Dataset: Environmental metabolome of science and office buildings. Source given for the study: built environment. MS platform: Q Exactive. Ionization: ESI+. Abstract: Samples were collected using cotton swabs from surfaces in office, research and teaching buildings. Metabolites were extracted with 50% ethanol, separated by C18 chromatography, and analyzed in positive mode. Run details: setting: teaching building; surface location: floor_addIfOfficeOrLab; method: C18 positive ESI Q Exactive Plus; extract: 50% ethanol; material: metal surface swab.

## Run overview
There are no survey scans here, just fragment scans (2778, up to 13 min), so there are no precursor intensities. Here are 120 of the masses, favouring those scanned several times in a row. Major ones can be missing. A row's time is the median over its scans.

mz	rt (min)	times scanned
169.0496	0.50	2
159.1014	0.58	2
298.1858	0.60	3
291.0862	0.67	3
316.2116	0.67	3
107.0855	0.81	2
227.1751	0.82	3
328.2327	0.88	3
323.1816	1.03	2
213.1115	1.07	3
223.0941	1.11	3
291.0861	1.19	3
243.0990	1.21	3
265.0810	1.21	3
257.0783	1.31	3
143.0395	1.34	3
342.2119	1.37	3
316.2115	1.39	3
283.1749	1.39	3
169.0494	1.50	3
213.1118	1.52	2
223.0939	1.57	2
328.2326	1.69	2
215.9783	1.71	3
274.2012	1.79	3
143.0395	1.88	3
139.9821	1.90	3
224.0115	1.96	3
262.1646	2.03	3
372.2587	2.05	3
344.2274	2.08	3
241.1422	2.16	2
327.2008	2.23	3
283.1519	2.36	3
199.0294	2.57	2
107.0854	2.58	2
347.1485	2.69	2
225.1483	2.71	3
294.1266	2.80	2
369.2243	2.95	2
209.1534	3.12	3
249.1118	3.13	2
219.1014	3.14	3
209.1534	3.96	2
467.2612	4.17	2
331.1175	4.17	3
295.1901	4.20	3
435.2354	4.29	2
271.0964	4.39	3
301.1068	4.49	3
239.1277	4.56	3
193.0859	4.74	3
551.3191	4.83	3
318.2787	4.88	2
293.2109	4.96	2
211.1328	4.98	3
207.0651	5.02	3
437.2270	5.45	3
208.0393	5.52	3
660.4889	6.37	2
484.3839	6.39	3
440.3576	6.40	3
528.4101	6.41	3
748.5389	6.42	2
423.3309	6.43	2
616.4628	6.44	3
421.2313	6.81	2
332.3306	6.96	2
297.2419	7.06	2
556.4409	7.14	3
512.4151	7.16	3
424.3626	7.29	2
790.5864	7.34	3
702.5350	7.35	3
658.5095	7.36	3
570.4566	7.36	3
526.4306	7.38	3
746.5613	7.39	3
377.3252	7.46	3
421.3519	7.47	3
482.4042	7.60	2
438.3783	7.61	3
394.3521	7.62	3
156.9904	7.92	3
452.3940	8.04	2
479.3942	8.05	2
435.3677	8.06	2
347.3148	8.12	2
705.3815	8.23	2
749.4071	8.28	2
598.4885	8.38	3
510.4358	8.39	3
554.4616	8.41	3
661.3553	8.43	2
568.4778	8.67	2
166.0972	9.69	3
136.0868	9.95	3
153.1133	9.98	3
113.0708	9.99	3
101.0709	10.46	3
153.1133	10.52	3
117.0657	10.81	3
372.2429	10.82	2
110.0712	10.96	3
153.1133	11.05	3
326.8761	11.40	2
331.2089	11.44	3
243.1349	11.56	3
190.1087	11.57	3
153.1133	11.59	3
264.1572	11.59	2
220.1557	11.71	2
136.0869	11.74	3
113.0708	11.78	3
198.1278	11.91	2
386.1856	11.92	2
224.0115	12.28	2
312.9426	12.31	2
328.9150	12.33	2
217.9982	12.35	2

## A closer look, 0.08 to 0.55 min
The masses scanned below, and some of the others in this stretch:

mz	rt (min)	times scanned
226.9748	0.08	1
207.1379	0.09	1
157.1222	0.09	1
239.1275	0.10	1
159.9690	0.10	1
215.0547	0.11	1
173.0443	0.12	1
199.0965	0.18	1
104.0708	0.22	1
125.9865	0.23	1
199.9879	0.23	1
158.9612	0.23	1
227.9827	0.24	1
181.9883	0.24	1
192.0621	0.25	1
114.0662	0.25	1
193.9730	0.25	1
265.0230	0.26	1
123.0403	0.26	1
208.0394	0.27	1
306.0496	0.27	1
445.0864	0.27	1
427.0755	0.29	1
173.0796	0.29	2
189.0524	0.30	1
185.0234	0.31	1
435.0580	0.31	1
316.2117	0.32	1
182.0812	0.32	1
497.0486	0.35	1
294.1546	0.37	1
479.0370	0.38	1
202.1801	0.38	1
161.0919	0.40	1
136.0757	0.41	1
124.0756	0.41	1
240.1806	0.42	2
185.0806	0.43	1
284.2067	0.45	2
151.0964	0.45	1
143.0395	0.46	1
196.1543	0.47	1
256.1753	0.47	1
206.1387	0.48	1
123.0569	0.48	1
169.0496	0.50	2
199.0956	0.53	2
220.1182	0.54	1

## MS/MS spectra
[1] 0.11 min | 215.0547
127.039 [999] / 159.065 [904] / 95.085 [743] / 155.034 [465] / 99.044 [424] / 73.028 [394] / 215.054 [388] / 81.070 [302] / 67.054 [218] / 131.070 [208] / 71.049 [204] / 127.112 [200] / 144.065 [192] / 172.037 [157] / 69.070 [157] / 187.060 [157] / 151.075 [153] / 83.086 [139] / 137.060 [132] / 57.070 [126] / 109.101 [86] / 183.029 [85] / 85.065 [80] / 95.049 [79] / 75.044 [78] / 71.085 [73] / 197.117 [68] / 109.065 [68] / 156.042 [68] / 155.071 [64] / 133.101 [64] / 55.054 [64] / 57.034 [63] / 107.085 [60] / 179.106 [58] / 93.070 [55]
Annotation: Ion formula C9H11O6+; adduct and structure open. (p = 0.94).
Fragment ions: 55.054 C4H7+; 57.034 C3H5O+; 67.054 C5H7+; 69.070 C5H9+; 71.049 C4H7O+; 73.028 C3H5O2+; 75.044 C3H7O2+; 81.070 C6H9+; 83.086 C6H11+; 85.065 C5H9O+; 93.070 C7H9+; 95.049 C6H7O+; 99.044 C5H7O2+; 109.065 C7H9O+; 127.039 C6H7O3+ (loss of C3H4O3); 131.070 C6H11O3+ (loss of C3O3); 137.060 C8H9O2+ (loss of CH2O4); 155.034 C7H7O4+ (loss of C2H4O2); 159.065 C7H11O4+ (loss of C2O2); 172.037 C7H8O5+•; 183.029 C8H7O5+ (loss of CH4O); 187.060 C8H11O5+ (loss of CO); 215.054 C9H11O6+ precursor

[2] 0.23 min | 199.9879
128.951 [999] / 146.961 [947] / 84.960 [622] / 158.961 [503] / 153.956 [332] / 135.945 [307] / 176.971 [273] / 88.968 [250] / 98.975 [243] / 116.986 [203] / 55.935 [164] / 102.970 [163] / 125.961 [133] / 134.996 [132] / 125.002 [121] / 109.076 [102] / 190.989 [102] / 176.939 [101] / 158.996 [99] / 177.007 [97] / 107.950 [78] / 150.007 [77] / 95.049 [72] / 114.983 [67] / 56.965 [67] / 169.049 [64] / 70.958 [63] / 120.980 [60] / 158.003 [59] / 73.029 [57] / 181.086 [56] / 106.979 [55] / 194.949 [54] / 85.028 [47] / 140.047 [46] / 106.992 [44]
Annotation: Likely iron adduct ion: FeC5H8N2O3+. (p = 0.94)

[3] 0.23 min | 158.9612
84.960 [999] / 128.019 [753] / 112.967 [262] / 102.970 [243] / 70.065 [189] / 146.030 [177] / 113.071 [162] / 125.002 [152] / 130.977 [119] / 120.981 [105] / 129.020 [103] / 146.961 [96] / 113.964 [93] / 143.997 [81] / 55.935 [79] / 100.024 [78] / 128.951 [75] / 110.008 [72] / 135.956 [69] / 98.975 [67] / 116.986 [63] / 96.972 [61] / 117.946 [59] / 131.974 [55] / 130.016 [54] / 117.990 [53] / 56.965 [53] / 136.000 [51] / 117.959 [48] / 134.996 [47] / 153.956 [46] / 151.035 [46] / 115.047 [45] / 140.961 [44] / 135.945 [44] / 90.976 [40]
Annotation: Reads as inorganic or metal-containing ion. (p = 0.80)

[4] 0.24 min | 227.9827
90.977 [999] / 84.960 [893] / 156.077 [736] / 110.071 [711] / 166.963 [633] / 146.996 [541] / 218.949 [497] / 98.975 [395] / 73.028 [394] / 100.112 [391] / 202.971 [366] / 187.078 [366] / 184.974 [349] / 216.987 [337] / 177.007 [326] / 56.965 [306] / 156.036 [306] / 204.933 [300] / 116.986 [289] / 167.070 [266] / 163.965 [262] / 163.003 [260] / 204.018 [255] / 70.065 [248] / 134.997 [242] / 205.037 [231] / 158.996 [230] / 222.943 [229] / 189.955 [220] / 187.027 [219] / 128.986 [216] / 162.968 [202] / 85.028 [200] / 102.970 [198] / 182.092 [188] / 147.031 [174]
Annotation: Reads as inorganic or metal-containing ion. This scan alone may not settle the call. (p = 0.78)

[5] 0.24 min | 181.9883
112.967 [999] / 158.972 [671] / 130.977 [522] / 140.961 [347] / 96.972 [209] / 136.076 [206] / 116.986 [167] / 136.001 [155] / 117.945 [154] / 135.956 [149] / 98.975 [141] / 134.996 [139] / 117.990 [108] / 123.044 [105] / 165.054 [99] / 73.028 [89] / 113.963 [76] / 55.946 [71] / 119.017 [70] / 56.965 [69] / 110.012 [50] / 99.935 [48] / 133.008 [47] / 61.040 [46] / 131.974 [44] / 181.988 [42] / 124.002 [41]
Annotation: Reads as inorganic or metal-containing ion. This scan alone may not settle the call. (p = 0.78)

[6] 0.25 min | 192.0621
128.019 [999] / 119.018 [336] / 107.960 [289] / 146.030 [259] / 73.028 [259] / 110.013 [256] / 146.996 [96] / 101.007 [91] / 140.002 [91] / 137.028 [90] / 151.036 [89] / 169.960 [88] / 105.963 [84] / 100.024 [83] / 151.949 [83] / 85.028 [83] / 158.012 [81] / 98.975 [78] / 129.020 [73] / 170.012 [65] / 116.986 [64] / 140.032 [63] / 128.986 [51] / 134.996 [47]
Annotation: By mass alone: 85.028 C4H5O2+, 73.028 C3H5O2+. Formula: undetermined. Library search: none.

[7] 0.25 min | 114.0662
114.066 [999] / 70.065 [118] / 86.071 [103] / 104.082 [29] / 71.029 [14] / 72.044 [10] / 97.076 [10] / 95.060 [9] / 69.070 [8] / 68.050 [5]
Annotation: Ion formula C4H8N3O+; adduct and structure open.

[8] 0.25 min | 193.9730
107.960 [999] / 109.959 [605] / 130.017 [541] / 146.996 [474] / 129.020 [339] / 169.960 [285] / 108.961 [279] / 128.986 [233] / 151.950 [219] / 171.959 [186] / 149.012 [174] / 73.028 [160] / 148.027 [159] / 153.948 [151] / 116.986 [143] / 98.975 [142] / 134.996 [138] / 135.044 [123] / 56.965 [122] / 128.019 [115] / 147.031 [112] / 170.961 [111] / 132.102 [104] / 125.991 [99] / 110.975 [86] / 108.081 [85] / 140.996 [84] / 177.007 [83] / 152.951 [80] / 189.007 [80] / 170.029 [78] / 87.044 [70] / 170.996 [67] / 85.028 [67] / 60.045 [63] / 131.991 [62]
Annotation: Formula: undetermined. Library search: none.

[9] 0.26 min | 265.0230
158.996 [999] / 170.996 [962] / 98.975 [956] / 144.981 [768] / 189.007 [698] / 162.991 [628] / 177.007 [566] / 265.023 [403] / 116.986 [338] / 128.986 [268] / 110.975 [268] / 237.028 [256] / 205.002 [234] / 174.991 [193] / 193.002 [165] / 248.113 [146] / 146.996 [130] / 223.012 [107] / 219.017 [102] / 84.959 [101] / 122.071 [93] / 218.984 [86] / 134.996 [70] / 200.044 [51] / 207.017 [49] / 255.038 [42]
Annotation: Likely calcium adduct ion: CaC7H13O8+. (p = 0.97)

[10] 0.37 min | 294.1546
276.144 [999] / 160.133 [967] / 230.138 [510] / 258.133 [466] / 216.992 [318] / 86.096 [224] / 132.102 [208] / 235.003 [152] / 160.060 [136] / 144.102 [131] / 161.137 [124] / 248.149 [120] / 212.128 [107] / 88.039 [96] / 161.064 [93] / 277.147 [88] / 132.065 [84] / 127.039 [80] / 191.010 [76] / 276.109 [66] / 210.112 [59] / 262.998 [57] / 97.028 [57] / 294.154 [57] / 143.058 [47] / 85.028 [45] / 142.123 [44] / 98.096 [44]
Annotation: Ion C12H24NO7+, likely [M+H]+ of C12H23NO7; structure open. (p = 0.99). Likely class: Carboxylic acids and derivatives.
Fragment ions: 85.028 C4H5O2+; 86.096 C5H12N+; 88.039 C3H6NO2+; 97.028 C5H5O2+; 98.096 C6H12N+; 127.039 C6H7O3+; 132.065 C5H10NO3+; 132.102 C6H14NO2+; 142.123 C8H16NO+; 144.102 C7H14NO2+; 160.060 C6H10NO4+; 160.133 C8H18NO2+; 210.112 C11H16NO3+; 212.128 C11H18NO3+; 230.138 C11H20NO4+ (loss of CH2O2 + H2O); 248.149 C11H22NO5+ (loss of CH2O2); 258.133 C12H20NO5+ (loss of 2 H2O); 276.144 C12H22NO6+ (loss of H2O); 294.154 C12H24NO7+ precursor

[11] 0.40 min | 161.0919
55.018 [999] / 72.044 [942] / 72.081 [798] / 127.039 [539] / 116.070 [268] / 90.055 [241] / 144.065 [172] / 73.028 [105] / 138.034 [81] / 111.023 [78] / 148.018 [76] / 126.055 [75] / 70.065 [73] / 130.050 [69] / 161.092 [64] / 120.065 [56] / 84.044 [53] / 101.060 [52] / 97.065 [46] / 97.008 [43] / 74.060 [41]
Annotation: Ion C6H13N2O3+, likely [M+NH4]+ of C6H9NO3; structure open. (p = 0.77).
Possible structures for C6H9NO3 [M+NH4]+ (probability): (3-amino-3-oxopropyl) prop-2-enoate, C=CC(=O)OCCC(N)=O 49%; (1-amino-1-oxopropan-2-yl) prop-2-enoate, C=CC(=O)OC(C)C(N)=O 9%; something else 42%
Fragment ions: 55.018 C3H3O+; 70.065 C4H8N+ (loss of C2H5NO3); 72.044 C3H6NO+ (loss of C3H7NO2); 72.081 C4H10N+ (loss of C2H3NO3); 73.028 C3H5O2+ (loss of C3H8N2O); 74.060 C3H8NO+ (loss of C3H5NO2); 84.044 C4H6NO+ (loss of C2H7NO2); 90.055 C3H8NO2+ (loss of C3H5NO); 101.060 C5H9O2+ (loss of CH4N2O); 116.070 C5H10NO2+ (loss of CH3NO); 120.065 C4H10NO3+ (loss of C2H3N); 126.055 C6H8NO2+ (loss of H2O + NH3); 130.050 C5H8NO3+ (loss of CH5N); 144.065 C6H10NO3+ (loss of NH3); 161.092 C6H13N2O3+ precursor

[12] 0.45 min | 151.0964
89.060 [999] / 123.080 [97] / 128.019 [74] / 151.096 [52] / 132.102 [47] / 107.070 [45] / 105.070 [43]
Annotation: Tentatively Triethylene glycol, OCCOCCOCCO (C6H14O4, [M+H]+). (p = 0.52).
Possible structures for C6H14O4 [M+H]+ (probability): Triethylene glycol, OCCOCCOCCO 52%; something else 48%
Fragment ions: 89.060 C4H9O2+ (loss of C2H6O2); 107.070 C4H11O3+ (loss of C2H4O); 151.096 C6H15O4+ precursor

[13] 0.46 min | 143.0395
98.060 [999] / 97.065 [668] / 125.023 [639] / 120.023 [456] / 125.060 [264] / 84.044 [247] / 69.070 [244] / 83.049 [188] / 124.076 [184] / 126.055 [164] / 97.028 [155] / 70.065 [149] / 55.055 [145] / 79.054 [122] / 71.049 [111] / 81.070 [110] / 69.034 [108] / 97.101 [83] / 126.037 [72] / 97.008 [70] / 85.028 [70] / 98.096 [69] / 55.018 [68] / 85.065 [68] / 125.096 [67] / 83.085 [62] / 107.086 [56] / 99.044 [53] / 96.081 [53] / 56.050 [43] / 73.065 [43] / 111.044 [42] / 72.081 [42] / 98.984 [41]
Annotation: By mass alone: 98.060 C5H8NO+, 97.065 C6H9O+, 84.044 C4H6NO+, 83.049 C5H7O+, 81.070 C6H9+, 79.054 C6H7+, 71.049 C4H7O+, 70.065 C4H8N+, 69.070 C5H9+, 69.034 C4H5O+. Formula: undetermined. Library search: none.

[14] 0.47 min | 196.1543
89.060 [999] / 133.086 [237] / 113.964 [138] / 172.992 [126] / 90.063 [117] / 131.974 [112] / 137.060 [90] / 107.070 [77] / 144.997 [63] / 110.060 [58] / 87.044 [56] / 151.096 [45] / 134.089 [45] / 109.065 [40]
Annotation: Tentatively 2-[2-(2-Ethoxyethoxy)ethoxy]ethanol, CCOCCOCCOCCO (C8H18O4, [M+NH4]+). (p = 0.52).
Possible structures for C8H18O4 [M+NH4]+ (probability): 2-[2-(2-Ethoxyethoxy)ethoxy]ethanol, CCOCCOCCOCCO 52%; something else 48%
Fragment ions: 87.044 C4H7O2+; 89.060 C4H9O2+; 107.070 C4H11O3+ (loss of C4H11NO); 133.086 C6H13O3+; 151.096 C6H15O4+ (loss of C2H7N)

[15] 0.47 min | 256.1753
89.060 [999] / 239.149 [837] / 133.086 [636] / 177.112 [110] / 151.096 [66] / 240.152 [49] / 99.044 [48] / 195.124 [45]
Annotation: [M+NH4]+ of C10H22O6, probably pentaethylene glycol, OCCOCCOCCOCCOCCO. (p = 0.90).
Possible structures for C10H22O6 [M+NH4]+ (probability): pentaethylene glycol, OCCOCCOCCOCCOCCO 90%; something else 10%
Fragment ions: 89.060 C4H9O2+ (piece *CCOCCO); 99.044 C5H7O2+; 133.086 C6H13O3+ (piece *CCOCCOCCO); 151.096 C6H15O4+ (piece *OCCOCCOCCO); 177.112 C8H17O4+ (piece *CCOCCOCCOCCO); 239.149 C10H23O6+ (loss of NH3)

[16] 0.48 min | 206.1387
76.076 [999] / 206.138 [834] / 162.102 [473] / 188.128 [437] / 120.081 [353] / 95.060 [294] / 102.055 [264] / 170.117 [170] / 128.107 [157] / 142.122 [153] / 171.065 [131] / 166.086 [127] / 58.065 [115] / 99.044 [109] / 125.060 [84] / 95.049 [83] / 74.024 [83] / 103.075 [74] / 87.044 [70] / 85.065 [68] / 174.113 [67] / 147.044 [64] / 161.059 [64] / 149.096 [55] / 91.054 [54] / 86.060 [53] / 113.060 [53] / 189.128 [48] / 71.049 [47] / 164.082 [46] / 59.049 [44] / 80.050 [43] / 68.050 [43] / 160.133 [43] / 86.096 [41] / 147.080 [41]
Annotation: [M+H]+ of C9H19NO4, probably Dexpanthenol, CC(C)(CO)C(O)C(=O)NCCCO. (p = 0.80).
Possible structures for C9H19NO4 [M+H]+ (probability): Dexpanthenol, CC(C)(CO)C(O)C(=O)NCCCO 80%; something else 20%
Fragment ions: 58.065 C3H8N+; 59.049 C3H7O+; 68.050 C4H6N+; 71.049 C4H7O+; 74.024 C2H4NO2+; 76.076 C3H10NO+; 80.050 C5H6N+; 85.065 C5H9O+; 86.060 C4H8NO+; 86.096 C5H12N+; 87.044 C4H7O2+; 91.054 C7H7+; 95.049 C6H7O+; 99.044 C5H7O2+; 102.055 C4H8NO2+ (piece *C(=O)NCCCO); 103.075 C5H11O2+ (piece *C(O)C(C)(C)CO); 113.060 C6H9O2+; 120.081 C8H10N+; 125.060 C7H9O2+; 128.107 C7H14NO+ (loss of C2H6O3); 142.122 C8H16NO+ (loss of CH2O2 + H2O); 160.133 C8H18NO2+ (loss of CH2O2); 170.117 C9H16NO2+ (loss of 2 H2O); 174.113 C8H16NO3+ (loss of CH4O); 188.128 C9H18NO3+ (loss of H2O); 206.138 C9H20NO4+ precursor

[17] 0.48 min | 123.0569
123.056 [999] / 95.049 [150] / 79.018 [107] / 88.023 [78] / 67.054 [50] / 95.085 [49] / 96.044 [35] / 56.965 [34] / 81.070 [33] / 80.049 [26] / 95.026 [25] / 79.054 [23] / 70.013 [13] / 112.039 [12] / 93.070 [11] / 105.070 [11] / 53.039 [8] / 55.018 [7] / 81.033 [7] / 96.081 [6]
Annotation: Neutral losses: C2H4 to 95.026. By mass alone: 96.044 C5H6NO+, 95.049 C6H7O+, 80.049 C5H6N+, 79.054 C6H7+, 79.018 C5H3O+, 67.054 C5H7+, 53.039 C4H5+. Formula: undetermined. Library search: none.

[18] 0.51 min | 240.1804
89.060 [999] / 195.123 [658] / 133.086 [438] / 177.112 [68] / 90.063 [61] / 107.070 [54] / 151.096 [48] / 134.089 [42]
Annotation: [M+NH4]+ of C10H22O5, probably 3,6,9,12-Tetraoxatetradecan-1-ol, CCOCCOCCOCCOCCO. (p = 0.73).
Possible structures for C10H22O5 [M+NH4]+ (probability): 3,6,9,12-Tetraoxatetradecan-1-ol, CCOCCOCCOCCOCCO 73%; something else 27%
Fragment ions: 89.060 C4H9O2+; 107.070 C4H11O3+ (piece *OCCOCCO); 151.096 C6H15O4+ (piece *OCCOCCOCCO); 177.112 C8H17O4+; 195.123 C8H19O5+ (loss of C2H7N)

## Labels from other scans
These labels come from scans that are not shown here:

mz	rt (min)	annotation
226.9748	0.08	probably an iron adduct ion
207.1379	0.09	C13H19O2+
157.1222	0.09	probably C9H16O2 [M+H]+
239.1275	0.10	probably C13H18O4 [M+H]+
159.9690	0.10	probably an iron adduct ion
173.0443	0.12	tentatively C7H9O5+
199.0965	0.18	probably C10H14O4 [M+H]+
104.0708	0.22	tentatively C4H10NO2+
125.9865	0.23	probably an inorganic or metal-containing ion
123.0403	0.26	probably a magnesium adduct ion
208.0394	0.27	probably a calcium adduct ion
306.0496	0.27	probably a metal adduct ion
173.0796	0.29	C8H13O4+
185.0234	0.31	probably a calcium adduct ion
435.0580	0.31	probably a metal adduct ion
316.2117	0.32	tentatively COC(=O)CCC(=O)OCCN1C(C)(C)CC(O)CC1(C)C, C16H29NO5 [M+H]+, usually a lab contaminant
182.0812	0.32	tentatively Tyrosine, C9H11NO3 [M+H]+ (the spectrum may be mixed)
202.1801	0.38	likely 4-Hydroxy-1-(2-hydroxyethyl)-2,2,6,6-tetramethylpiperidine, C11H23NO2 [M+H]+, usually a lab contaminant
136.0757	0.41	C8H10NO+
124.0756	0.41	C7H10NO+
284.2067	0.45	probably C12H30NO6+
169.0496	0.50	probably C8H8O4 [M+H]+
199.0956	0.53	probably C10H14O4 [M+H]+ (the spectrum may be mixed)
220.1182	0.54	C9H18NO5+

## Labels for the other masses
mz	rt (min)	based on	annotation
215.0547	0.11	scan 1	C9H11O6+
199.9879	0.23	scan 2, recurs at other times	probably an iron adduct ion (perhaps background, or a peak's tail)
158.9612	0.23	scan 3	probably an inorganic or metal-containing ion
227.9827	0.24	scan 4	probably an inorganic or metal-containing ion
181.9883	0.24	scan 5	probably an inorganic or metal-containing ion
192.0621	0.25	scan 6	unknown
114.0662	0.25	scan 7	probably C4H8N3O+
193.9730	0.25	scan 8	unknown
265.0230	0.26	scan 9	probably a calcium adduct ion
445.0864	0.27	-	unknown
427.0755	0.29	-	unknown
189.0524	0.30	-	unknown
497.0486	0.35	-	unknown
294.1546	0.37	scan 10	probably C12H23NO7 [M+H]+
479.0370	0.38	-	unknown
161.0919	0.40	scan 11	probably C6H9NO3 [M+NH4]+
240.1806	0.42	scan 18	likely 3,6,9,12-Tetraoxatetradecan-1-ol, C10H22O5 [M+NH4]+, usually a lab contaminant
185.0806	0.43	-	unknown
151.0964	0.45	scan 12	tentatively Triethylene glycol, C6H14O4 [M+H]+, usually a lab contaminant
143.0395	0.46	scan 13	unknown
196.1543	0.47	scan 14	tentatively 2-[2-(2-Ethoxyethoxy)ethoxy]ethanol, C8H18O4 [M+NH4]+, usually a lab contaminant
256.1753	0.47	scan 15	likely pentaethylene glycol, C10H22O6 [M+NH4]+, usually a lab contaminant
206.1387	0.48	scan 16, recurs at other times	likely Dexpanthenol, C9H19NO4 [M+H]+ (perhaps background, or a peak's tail)
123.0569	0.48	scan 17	unknown